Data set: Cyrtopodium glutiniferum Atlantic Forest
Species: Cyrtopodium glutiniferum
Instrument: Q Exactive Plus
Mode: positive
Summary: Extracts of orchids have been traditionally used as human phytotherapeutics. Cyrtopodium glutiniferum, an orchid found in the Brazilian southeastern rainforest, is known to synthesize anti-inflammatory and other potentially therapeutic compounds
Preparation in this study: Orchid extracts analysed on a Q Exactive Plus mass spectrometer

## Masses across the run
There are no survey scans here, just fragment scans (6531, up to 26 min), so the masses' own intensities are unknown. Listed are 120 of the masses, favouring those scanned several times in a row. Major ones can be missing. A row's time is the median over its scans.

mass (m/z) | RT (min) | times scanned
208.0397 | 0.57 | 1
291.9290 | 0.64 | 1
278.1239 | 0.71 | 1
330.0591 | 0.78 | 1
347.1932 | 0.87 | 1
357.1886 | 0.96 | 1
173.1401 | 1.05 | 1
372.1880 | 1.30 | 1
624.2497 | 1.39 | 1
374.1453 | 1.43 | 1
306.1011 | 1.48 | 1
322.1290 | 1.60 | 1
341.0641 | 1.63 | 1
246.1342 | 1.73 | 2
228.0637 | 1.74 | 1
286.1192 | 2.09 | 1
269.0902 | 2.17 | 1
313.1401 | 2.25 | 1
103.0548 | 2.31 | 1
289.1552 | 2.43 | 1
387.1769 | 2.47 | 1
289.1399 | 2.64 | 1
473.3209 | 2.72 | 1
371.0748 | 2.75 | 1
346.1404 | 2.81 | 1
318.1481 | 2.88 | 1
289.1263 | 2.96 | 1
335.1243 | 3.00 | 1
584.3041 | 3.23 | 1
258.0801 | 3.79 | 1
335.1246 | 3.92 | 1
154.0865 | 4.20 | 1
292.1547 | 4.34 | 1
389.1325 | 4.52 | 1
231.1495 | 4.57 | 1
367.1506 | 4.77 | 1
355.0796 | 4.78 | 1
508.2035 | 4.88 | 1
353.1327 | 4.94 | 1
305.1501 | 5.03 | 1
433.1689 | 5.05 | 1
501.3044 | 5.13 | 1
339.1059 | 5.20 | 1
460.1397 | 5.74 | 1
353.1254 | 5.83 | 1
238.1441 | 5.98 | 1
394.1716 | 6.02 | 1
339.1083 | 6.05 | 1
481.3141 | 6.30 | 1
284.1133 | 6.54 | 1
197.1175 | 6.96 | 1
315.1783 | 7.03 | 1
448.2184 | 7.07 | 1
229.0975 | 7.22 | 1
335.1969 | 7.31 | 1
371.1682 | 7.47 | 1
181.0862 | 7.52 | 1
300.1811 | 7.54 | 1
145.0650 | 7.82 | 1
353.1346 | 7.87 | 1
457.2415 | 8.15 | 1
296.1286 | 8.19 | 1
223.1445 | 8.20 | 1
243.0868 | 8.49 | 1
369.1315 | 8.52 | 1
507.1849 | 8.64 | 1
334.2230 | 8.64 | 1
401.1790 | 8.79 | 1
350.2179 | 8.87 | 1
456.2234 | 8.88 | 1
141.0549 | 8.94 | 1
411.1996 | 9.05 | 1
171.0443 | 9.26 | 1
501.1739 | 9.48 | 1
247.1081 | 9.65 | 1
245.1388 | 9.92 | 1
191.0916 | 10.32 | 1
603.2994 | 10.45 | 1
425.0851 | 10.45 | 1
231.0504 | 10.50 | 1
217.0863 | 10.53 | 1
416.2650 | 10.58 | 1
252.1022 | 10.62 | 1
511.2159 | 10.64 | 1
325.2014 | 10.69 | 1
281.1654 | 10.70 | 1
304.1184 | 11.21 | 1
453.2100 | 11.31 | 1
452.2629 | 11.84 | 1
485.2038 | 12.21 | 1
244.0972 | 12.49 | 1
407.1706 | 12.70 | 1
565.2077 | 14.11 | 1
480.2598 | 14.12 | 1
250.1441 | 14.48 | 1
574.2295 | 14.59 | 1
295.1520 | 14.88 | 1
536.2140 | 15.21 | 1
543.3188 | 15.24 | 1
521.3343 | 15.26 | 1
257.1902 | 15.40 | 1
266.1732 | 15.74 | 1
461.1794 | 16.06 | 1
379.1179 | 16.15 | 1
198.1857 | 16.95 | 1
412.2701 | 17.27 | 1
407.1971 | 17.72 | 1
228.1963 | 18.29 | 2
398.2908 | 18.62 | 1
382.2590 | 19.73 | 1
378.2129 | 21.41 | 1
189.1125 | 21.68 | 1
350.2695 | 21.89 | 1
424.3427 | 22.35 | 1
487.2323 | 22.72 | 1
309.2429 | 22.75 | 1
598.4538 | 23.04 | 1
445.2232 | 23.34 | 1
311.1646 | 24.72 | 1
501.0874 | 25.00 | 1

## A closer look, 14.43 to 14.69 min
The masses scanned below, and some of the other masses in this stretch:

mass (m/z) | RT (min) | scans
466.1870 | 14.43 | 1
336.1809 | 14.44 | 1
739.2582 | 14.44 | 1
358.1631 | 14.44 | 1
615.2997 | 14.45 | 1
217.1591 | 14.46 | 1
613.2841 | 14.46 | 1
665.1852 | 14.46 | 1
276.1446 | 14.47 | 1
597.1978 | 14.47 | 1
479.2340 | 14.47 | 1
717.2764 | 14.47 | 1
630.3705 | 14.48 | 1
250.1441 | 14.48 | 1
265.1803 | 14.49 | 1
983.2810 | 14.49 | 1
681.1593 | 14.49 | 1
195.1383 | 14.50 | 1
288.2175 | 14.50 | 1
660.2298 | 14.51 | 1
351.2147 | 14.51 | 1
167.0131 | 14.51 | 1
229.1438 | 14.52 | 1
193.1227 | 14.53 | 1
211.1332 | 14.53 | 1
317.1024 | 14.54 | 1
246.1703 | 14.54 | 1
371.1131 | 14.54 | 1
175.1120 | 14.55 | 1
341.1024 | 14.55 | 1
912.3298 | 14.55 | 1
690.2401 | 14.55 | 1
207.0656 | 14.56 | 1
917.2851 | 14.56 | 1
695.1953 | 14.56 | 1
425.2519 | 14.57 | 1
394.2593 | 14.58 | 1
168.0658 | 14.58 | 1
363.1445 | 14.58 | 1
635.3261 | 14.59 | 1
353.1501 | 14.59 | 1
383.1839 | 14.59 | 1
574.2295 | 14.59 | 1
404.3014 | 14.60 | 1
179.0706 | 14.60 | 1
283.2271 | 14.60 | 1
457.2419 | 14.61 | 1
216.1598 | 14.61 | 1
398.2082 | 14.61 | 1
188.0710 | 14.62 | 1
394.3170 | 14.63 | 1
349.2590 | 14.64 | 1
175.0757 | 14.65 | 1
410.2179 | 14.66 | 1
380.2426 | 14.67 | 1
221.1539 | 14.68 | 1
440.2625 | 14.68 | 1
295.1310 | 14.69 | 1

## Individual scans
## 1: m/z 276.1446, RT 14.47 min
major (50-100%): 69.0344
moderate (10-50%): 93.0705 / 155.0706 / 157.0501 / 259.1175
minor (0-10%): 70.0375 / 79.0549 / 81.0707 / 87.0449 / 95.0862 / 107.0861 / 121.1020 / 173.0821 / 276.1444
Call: Likely formula C12H18O6 ([M+NH4]+, ion C12H22NO6+). (p = 0.89).
Annotated peaks:
  69.0344 C4H5O+
  79.0549 C6H7+
  81.0707 C6H9+
  87.0449 C4H7O2+
  93.0705 C7H9+
  95.0862 C7H11+
  107.0861 C8H11+
  121.1020 C9H13+
  155.0706 C8H11O3+
  157.0501 C7H9O4+
  173.0821 C8H13O4+
  276.1444 C12H22NO6+ precursor
Structure candidates for C12H18O6 [M+NH4]+, most likely first:
  3,8,12-trimethyl-1,5,9-trioxacyclododecane-2,6,10-trione, CC1CC(=O)OCC(C)C(=O)OC(C)CC(=O)O1: 10%
  C=C(C)C(=O)OCC(O)C(O)COC(=O)C(=C)C: 8%
  4,8,12-trimethyl-1,5,9-trioxacyclododecane-2,6,10-trione, CC1CC(=O)OC(C)CC(=O)OC(C)CC(=O)O1: 8%
  CC=CC(=O)OCC(O)C(O)COC(=O)C=CC: 7%
  3-[3-[(Z)-but-2-enoyl]oxybutanoyloxy]butanoic acid, CC=CC(=O)OC(C)CC(=O)OC(C)CC(=O)O: 5%
  not listed: 62%

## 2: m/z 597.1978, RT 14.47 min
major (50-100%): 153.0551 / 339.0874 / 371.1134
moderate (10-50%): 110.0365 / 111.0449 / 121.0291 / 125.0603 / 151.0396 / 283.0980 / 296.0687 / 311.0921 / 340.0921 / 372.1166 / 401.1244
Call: Best ion formula, uncertain: C31H33O12+. (p = 0.82).
Annotated peaks:
  110.0365 C6H6O2+•
  111.0449 C6H7O2+
  121.0291 C7H5O2+
  125.0603 C7H9O2+
  151.0396 C8H7O3+
  153.0551 C8H9O3+
  283.0980 C17H15O4+
  296.0687 C17H12O5+•
  311.0921 C18H15O5+
  339.0874 C19H15O6+
  371.1134 C20H19O7+
  401.1244 C21H21O8+

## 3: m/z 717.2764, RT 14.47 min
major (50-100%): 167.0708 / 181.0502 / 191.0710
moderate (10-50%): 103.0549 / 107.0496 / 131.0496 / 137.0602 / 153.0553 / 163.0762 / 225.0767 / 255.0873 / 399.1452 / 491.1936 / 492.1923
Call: Best ion formula, uncertain: C36H45O15+. (p = 0.74).
Annotated peaks:
  103.0549 C8H7+
  107.0496 C7H7O+
  131.0496 C9H7O+
  137.0602 C8H9O2+
  153.0553 C8H9O3+
  163.0762 C10H11O2+
  167.0708 C9H11O3+
  181.0502 C9H9O4+
  191.0710 C11H11O3+
  225.0767 C11H13O5+
  255.0873 C12H15O6+
  399.1452 C22H23O7+
  491.1936 C25H31O10+

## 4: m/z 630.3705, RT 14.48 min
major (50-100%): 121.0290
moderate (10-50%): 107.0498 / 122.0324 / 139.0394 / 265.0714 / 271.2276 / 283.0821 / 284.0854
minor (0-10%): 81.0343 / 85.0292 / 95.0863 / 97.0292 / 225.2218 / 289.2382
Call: Best ion formula, uncertain: C28H56NO14+. This ion alone may not settle the call. (p = 0.63).
Annotated peaks:
  81.0343 C5H5O+
  85.0292 C4H5O2+
  95.0863 C7H11+
  97.0292 C5H5O2+
  107.0498 C7H7O+
  121.0290 C7H5O2+
  139.0394 C7H7O3+
  225.2218 C15H29O+
  265.0714 C13H13O6+
  271.2276 C16H31O3+
  283.0821 C13H15O7+
  289.2382 C16H33O4+

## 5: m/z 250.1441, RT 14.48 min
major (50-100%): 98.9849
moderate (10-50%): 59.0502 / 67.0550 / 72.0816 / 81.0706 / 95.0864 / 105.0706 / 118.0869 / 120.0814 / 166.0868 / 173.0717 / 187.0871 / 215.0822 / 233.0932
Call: The ion is C14H20NO3+. Some main peaks are unassigned, so the spectrum may be mixed.

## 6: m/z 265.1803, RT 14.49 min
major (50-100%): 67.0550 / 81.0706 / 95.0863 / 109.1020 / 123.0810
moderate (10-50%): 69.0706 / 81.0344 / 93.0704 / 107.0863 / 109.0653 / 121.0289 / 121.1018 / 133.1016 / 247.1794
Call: Candidate ion formulas, none certain: C16H25O3+ 0.86. Under C16H25O3+: assigned product ions: 133.1016 C10H13+, 123.0810 C8H11O+, 121.1018 C9H13+, 121.0289 C7H5O2+, 109.1020 C8H13+, 109.0653 C7H9O+, 107.0863 C8H11+, 95.0863 C7H11+, 93.0704 C7H9+, 81.0706 C6H9+, 81.0344 C5H5O+, 69.0706 C5H9+, 67.0550 C5H7+.

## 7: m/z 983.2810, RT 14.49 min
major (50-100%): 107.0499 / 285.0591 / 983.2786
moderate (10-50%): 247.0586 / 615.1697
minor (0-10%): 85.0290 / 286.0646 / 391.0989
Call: Small ions: 107.0499 C7H7O+, 85.0290 C4H5O2+.

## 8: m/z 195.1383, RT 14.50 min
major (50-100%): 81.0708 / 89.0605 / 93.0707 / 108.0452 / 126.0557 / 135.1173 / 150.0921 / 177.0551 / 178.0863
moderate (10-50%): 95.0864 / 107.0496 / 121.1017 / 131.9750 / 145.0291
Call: The ion is C12H19O2+.

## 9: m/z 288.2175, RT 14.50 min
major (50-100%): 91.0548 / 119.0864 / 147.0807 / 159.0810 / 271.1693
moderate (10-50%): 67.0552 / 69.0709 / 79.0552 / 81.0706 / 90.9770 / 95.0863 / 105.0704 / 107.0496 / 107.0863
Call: Best ion formula, uncertain: C15H30NO4+. (p = 0.86).
Annotated peaks:
  67.0552 C5H7+
  69.0709 C5H9+
  79.0552 C6H7+
  81.0706 C6H9+
  91.0548 C7H7+
  95.0863 C7H11+
  105.0704 C8H9+
  107.0496 C7H7O+
  107.0863 C8H11+
  119.0864 C9H11+
  147.0807 C10H11O+

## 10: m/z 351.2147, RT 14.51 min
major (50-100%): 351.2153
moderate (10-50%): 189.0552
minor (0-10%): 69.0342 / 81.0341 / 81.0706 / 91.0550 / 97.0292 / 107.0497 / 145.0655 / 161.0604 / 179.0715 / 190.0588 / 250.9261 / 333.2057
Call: Best ion formula, uncertain: C18H32NaO5+. This ion alone may not settle the call.

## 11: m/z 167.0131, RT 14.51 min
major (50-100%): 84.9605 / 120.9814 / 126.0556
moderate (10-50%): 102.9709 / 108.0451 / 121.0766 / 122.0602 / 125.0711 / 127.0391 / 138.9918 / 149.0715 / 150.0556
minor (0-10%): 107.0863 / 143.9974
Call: Reads as calcium adduct ion (CaC5H7N2O2+). (p = 0.65)

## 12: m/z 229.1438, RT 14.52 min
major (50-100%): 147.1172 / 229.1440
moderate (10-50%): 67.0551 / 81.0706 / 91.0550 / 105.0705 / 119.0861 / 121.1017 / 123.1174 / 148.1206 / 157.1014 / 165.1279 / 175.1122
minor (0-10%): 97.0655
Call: [M+H]+ of FA 12:2;O2, C12H20O4; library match, given at the level the spectrum supports. Only the carbons, unsaturation and extra oxygens of the chain are known. Class: fatty acid.
Annotated peaks:
  67.0551 C5H7+
  81.0706 C6H9+
  91.0550 C7H7+
  97.0655 C6H9O+
  105.0705 C8H9+
  119.0861 C9H11+
  121.1017 C9H13+
  123.1174 C9H15+
  147.1172 C11H15+
  157.1014 C12H13+
  165.1279 C11H17O+ (CH2O2 + H2O lost)
  175.1122 C12H15O+ (3 H2O lost)
  229.1440 C12H21O4+ precursor

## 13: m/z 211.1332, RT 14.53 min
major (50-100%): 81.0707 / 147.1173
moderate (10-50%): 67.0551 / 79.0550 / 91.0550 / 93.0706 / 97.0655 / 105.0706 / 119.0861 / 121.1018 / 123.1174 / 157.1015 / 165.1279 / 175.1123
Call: A weak lead: FA 12:2;O2, C12H20O4, [M+H-H2O]+. (p = 0.59).
Annotated peaks:
  67.0551 C5H7+
  79.0550 C6H7+
  81.0707 C6H9+
  91.0550 C7H7+
  93.0706 C7H9+
  97.0655 C6H9O+
  105.0706 C8H9+
  119.0861 C9H11+ (C3H8O3 lost)
  121.1018 C9H13+ (C3H6O3 lost)
  123.1174 C9H15+ (C3H4O3 lost)
  147.1173 C11H15+ (CH2O2 + H2O lost)
  157.1015 C12H13+ (3 H2O lost)
  165.1279 C11H17O+ (CH2O2 lost)
  175.1123 C12H15O+ (2 H2O lost)

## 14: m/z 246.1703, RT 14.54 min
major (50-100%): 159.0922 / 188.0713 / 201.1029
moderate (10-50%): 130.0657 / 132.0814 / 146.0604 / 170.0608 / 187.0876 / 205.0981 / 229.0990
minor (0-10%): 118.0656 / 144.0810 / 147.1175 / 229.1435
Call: Comes out with scan 12, and together they fit one molecule, C12H20O4, as [M+H]+ there and [M+NH4]+ here. The ion is then C12H24NO4+.

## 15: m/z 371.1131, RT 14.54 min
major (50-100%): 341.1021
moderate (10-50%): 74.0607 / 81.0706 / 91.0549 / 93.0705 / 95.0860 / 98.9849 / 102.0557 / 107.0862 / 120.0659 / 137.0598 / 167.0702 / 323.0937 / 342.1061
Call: Best ion formula, uncertain: C20H19O7+. (p = 0.84).
Annotated peaks:
  81.0706 C6H9+
  91.0549 C7H7+
  93.0705 C7H9+
  95.0860 C7H11+
  107.0862 C8H11+
  137.0598 C8H9O2+
  167.0702 C9H11O3+
  323.0937 C19H15O5+ (CH4O2 lost)

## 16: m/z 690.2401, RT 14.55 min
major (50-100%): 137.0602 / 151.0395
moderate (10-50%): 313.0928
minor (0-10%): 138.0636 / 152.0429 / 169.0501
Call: Likely formula C33H36O15 ([M+NH4]+, ion C33H40NO15+). (p = 0.94). Likely class: Tannins.
Annotated peaks:
  137.0602 C8H9O2+
  151.0395 C8H7O3+
  169.0501 C8H9O4+
  313.0928 C14H17O8+

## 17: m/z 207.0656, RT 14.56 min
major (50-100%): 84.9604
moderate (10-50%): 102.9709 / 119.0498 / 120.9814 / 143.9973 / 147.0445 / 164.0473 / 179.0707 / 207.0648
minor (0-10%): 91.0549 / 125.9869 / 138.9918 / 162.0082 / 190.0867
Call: The ion is C11H11O4+. Some main peaks are unassigned, so the spectrum may be mixed.

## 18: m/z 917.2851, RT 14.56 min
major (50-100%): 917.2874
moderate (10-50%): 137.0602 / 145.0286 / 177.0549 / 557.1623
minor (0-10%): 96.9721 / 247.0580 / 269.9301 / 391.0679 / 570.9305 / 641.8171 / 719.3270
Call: Likely formula C45H50O19 ([M+Na]+, ion C45H50NaO19+). This ion alone may not settle the call. (p = 0.89).
Annotated peaks:
  137.0602 C8H9O2+
  145.0286 C9H5O2+
  177.0549 C10H9O3+
  247.0580 C11H12NaO5+
  391.0679 C18H15O10+
  917.2874 C45H50NaO19+ precursor

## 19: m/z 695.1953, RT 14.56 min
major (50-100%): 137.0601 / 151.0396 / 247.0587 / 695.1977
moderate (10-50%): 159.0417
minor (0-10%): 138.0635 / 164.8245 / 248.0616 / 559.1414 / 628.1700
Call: Comes out with scan 16, and the two masses fit one molecule, C33H36O15, as [M+NH4]+ there and [M+Na]+ here. So this ion is probably C33H36NaO15+.
Annotated peaks:
  137.0601 C8H9O2+
  151.0396 C8H7O3+
  159.0417 C8H8NaO2+
  247.0587 C11H12NaO5+
  695.1977 C33H36NaO15+ precursor

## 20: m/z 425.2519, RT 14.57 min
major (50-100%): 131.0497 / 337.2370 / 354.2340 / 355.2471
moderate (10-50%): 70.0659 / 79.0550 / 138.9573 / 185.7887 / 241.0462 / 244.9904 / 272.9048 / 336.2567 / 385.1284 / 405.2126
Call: Small ions: 79.0550 C6H7+, 70.0659 C4H8N+.

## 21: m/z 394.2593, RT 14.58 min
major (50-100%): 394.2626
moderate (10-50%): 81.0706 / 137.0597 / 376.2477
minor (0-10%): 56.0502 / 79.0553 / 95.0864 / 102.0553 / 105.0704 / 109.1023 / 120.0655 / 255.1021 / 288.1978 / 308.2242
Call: Likely formula C22H35NO5 ([M+H]+, ion C22H36NO5+). (p = 0.72).
Annotated peaks:
  56.0502 C3H6N+
  79.0553 C6H7+
  81.0706 C6H9+
  95.0864 C7H11+
  102.0553 C4H8NO2+
  105.0704 C8H9+
  109.1023 C8H13+
  120.0655 C4H10NO3+
  137.0597 C8H9O2+
  288.1978 C18H26NO2+
  308.2242 C18H30NO3+ (C4H6O2 lost)
  394.2626 C22H36NO5+ precursor

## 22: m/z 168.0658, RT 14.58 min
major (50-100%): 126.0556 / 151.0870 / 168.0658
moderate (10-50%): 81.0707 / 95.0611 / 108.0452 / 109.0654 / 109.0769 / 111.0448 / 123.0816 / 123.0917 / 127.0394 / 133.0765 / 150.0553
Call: The ion is C8H10NO3+. (p = 1.00).
Annotated peaks:
  81.0707 C6H9+ (C2HNO3 lost)
  108.0452 C6H6NO+ (C2H4O2 lost)
  109.0654 C7H9O+ (CHNO2 lost)
  111.0448 C6H7O2+ (C2H3NO lost)
  126.0556 C6H8NO2+ (C2H2O lost)
  127.0394 C6H7O3+ (C2H3N lost)
  150.0553 C8H8NO2+ (H2O lost)
  168.0658 C8H10NO3+ precursor

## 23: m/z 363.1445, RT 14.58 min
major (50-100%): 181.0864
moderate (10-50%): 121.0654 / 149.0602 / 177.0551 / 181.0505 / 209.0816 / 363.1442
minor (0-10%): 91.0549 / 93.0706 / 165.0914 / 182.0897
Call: The ion is C19H23O7+. (p = 1.00). Likely class: Stilbenes.
Annotated peaks:
  91.0549 C7H7+
  93.0706 C7H9+
  121.0654 C8H9O+
  149.0602 C9H9O2+
  165.0914 C10H13O2+
  177.0551 C10H9O3+
  181.0505 C9H9O4+
  181.0864 C10H13O3+
  209.0816 C11H13O4+
  363.1442 C19H23O7+ precursor

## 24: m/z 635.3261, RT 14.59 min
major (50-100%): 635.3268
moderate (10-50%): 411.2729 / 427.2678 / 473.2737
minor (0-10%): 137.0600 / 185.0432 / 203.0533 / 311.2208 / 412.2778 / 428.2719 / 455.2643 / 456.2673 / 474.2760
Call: Likely formula C28H52O14 ([M+Na]+, ion C28H52NaO14+). (p = 0.96).
Annotated peaks:
  137.0600 C8H9O2+
  185.0432 C6H10NaO5+
  203.0533 C6H12NaO6+
  311.2208 C16H32NaO4+
  411.2729 C21H40NaO6+
  427.2678 C21H40NaO7+
  455.2643 C22H40NaO8+
  473.2737 C22H42NaO9+
  635.3268 C28H52NaO14+ precursor
Structure candidates for C28H52O14 [M+Na]+, most likely first:
  CC(CCCCCCCCCCCC(CC(=O)O)OC1OC(CO)C(O)C(O)C1O)OC1OC(CO)C(O)C(O)C1O (in silico): 6%
  O=C(O)C(O)CCCCCCCCCCCCCCOC1OC(CO)C(OC2OC(CO)C(O)C(O)C2O)C(O)C1O: 5%
  O=C(O)CCCCCCCCCCCCCC(O)COC1OC(CO)C(OC2OC(CO)C(O)C(O)C2O)C(O)C1O: 4%
  not listed: 85%

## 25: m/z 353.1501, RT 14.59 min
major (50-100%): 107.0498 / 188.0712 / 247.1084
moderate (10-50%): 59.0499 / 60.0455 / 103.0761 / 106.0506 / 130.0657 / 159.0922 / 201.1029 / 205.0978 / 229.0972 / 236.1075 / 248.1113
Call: The ion is C20H21N2O4+. (p = 0.95). Likely class: Carboxylic acids and derivatives.
Annotated peaks:
  59.0499 C3H7O+
  60.0455 C2H6NO+
  103.0761 C5H11O2+
  106.0506 C3H8NO3+
  107.0498 C7H7O+
  130.0657 C9H8N+
  159.0922 C10H11N2+
  188.0712 C11H10NO2+
  201.1029 C12H13N2O+
  205.0978 C11H13N2O2+
  236.1075 C16H14NO+
  247.1084 C13H15N2O3+

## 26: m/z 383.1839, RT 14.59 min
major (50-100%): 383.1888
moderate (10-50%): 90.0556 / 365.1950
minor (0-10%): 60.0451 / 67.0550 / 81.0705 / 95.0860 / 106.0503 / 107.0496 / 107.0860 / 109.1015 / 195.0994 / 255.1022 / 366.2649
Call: Small ions: 109.1015 C8H13+, 107.0860 C8H11+, 107.0496 C7H7O+, 106.0503 C3H8NO3+, 95.0860 C7H11+, 90.0556 C3H8NO2+, 81.0705 C6H9+, 67.0550 C5H7+, 60.0451 C2H6NO+.

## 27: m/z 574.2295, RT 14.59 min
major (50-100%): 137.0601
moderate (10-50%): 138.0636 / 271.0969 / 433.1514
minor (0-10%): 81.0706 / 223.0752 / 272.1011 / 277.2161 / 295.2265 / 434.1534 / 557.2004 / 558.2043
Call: Likely formula C29H32O11 ([M+NH4]+, ion C29H36NO11+). (p = 0.98).
Annotated peaks:
  81.0706 C6H9+
  137.0601 C8H9O2+
  271.0969 C16H15O4+
  433.1514 C22H25O9+

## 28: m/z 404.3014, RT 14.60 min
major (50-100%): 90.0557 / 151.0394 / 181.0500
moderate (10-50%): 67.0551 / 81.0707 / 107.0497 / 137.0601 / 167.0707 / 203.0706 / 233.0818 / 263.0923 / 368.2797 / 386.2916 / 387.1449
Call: Likely formula C21H41NO6 ([M+H]+, ion C21H42NO6+). (p = 0.83).
Annotated peaks:
  67.0551 C5H7+
  81.0707 C6H9+
  90.0557 C3H8NO2+
  107.0497 C7H7O+
  137.0601 C8H9O2+
  151.0394 C8H7O3+
  167.0707 C9H11O3+
  181.0500 C9H9O4+
  386.2916 C21H40NO5+ (H2O lost)

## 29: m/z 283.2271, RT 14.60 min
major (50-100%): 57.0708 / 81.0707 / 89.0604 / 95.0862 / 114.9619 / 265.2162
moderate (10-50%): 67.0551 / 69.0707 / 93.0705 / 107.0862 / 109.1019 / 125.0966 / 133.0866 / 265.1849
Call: Likely formula C17H30O3 ([M+H]+, ion C17H31O3+). (p = 0.94).
Annotated peaks:
  57.0708 C4H9+
  67.0551 C5H7+
  69.0707 C5H9+
  81.0707 C6H9+
  93.0705 C7H9+
  95.0862 C7H11+
  107.0862 C8H11+
  109.1019 C8H13+
  125.0966 C8H13O+

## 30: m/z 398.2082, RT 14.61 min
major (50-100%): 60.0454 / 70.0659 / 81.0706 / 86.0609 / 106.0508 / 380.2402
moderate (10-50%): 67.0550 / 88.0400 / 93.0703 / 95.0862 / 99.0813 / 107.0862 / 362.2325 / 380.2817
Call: Losses from the precursor: HCl to 362.2325. Small ions: 107.0862 C8H11+, 106.0508 C3H8NO3+, 99.0813 C6H11O+, 95.0862 C7H11+, 93.0703 C7H9+, 88.0400 C3H6NO2+, 86.0609 C4H8NO+, 81.0706 C6H9+, 70.0659 C4H8N+, 67.0550 C5H7+. Commonly read as 70.0659 (proline immonium), though other structures fit.

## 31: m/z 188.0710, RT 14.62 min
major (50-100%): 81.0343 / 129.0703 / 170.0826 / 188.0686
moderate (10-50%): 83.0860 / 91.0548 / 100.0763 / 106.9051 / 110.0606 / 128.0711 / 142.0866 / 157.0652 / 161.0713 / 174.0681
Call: Small ions: 157.0652 C11H9O+, 129.0703 C10H9+, 110.0606 C6H8NO+, 91.0548 C7H7+, 81.0343 C5H5O+. Commonly read as 91.0548 (benzyl or tropylium), though other structures fit.

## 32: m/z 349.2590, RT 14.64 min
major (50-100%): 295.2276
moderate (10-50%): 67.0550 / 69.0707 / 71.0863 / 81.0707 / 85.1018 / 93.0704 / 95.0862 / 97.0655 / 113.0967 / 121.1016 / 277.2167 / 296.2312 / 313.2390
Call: The ion is C18H37O6+. (p = 1.00).
Annotated peaks:
  67.0550 C5H7+
  69.0707 C5H9+
  71.0863 C5H11+
  81.0707 C6H9+
  85.1018 C6H13+
  93.0704 C7H9+
  95.0862 C7H11+
  97.0655 C6H9O+
  113.0967 C7H13O+
  121.1016 C9H13+
  277.2167 C18H29O2+
  295.2276 C18H31O3+ (3 H2O lost)
  313.2390 C18H33O4+ (2 H2O lost)

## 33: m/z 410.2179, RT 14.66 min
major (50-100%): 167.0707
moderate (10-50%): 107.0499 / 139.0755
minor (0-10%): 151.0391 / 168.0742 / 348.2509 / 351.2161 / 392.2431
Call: Likely formula C21H28O7 ([M+NH4]+, ion C21H32NO7+). (p = 0.94).
Annotated peaks:
  107.0499 C7H7O+
  139.0755 C8H11O2+
  151.0391 C8H7O3+
  167.0707 C9H11O3+

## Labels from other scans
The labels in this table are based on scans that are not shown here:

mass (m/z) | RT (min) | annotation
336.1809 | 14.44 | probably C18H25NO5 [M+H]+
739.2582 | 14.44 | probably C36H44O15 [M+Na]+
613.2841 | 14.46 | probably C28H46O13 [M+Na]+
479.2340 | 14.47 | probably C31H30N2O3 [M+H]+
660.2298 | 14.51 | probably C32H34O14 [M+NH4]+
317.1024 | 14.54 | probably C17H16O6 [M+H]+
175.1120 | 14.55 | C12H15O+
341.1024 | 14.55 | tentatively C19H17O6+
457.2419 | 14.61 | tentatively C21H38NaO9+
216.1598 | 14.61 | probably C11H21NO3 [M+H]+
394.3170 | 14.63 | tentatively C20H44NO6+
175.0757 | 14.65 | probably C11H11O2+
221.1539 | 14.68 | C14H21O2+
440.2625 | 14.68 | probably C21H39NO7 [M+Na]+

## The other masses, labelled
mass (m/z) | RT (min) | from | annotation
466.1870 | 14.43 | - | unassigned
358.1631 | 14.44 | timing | probably [M+Na]+ of the molecule that gives 336.1809 (C18H25NO5)
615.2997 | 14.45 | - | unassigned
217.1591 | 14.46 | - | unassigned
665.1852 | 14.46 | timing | probably [M+Na]+ of the molecule that gives 660.2298 (C32H34O14)
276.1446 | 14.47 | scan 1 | probably C12H18O6 [M+NH4]+
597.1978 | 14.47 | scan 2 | tentatively C31H33O12+
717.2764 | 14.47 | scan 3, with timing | probably [M+H]+ of the molecule that gives 739.2582 (C36H44O15)
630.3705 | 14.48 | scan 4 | tentatively C28H56NO14+
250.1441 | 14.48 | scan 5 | probably C14H20NO3+ (the spectrum may be mixed)
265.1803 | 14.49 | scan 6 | unassigned
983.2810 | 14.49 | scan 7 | unassigned
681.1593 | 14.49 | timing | probably [M+K]+ of the molecule that gives 660.2298 (C32H34O14)
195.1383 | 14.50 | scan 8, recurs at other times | probably C12H19O2+ (perhaps background, or a peak's tail)
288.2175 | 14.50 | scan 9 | tentatively C15H30NO4+
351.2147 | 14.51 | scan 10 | tentatively C18H32NaO5+
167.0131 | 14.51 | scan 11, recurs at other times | probably a calcium adduct ion (perhaps background, or a peak's tail)
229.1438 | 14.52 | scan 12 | putatively FA 12:2;O2, C12H20O4 [M+H]+
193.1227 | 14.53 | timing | probably [M+H-2H2O]+ of the molecule that gives 229.1438 (putatively FA 12:2;O2)
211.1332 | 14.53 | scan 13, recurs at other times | tentatively FA 12:2;O2, C12H20O4 [M+H-H2O]+ (perhaps background, or a peak's tail)
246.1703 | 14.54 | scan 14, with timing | probably [M+NH4]+ of the molecule that gives 229.1438 (putatively FA 12:2;O2)
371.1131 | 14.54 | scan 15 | tentatively C20H19O7+
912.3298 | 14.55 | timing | probably [M+NH4]+ of the molecule that gives 917.2851 (C45H50O19)
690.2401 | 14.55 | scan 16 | probably C33H36O15 [M+NH4]+
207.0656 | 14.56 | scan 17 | probably C11H11O4+ (the spectrum may be mixed)
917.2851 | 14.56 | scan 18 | probably C45H50O19 [M+Na]+
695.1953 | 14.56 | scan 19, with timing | probably [M+Na]+ of the molecule that gives 690.2401 (C33H36O15)
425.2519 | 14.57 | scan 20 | unassigned
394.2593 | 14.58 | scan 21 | probably C22H35NO5 [M+H]+
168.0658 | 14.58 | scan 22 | C8H10NO3+
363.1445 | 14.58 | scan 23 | C19H23O7+
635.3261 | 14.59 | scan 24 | probably C28H52O14 [M+Na]+
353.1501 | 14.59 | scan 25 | C20H21N2O4+
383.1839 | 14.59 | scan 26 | unassigned
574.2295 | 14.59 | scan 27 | probably C29H32O11 [M+NH4]+
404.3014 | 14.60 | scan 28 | probably C21H41NO6 [M+H]+
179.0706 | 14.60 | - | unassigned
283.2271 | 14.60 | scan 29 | probably C17H30O3 [M+H]+
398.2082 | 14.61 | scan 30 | unassigned
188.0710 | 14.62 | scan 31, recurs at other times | unassigned (perhaps background, or a peak's tail)
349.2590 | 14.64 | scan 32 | C18H37O6+
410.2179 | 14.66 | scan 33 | probably C21H28O7 [M+NH4]+
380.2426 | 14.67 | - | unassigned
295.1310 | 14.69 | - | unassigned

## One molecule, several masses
- At 14.44 min, 2 masses probably come from one molecule, C18H25NO5: 336.1809 [M+H]+ and 358.1631 [M+Na]+.
- At 14.44 min, 2 masses probably come from one molecule, C36H44O15: 739.2582 [M+Na]+ and 717.2764 [M+H]+.
- At 14.51 min, 3 masses probably come from one molecule, C32H34O14: 660.2298 [M+NH4]+, 665.1852 [M+Na]+ and 681.1593 [M+K]+.
- At 14.52 min, 3 masses probably come from one molecule, putatively FA 12:2;O2 (C12H20O4): 229.1438 [M+H]+, 246.1703 [M+NH4]+ and 193.1227 [M+H-2H2O]+.
- At 14.55 min, 2 masses probably come from one molecule, C33H36O15: 690.2401 [M+NH4]+ and 695.1953 [M+Na]+.
- At 14.56 min, 2 masses probably come from one molecule, C45H50O19: 917.2851 [M+Na]+ and 912.3298 [M+NH4]+.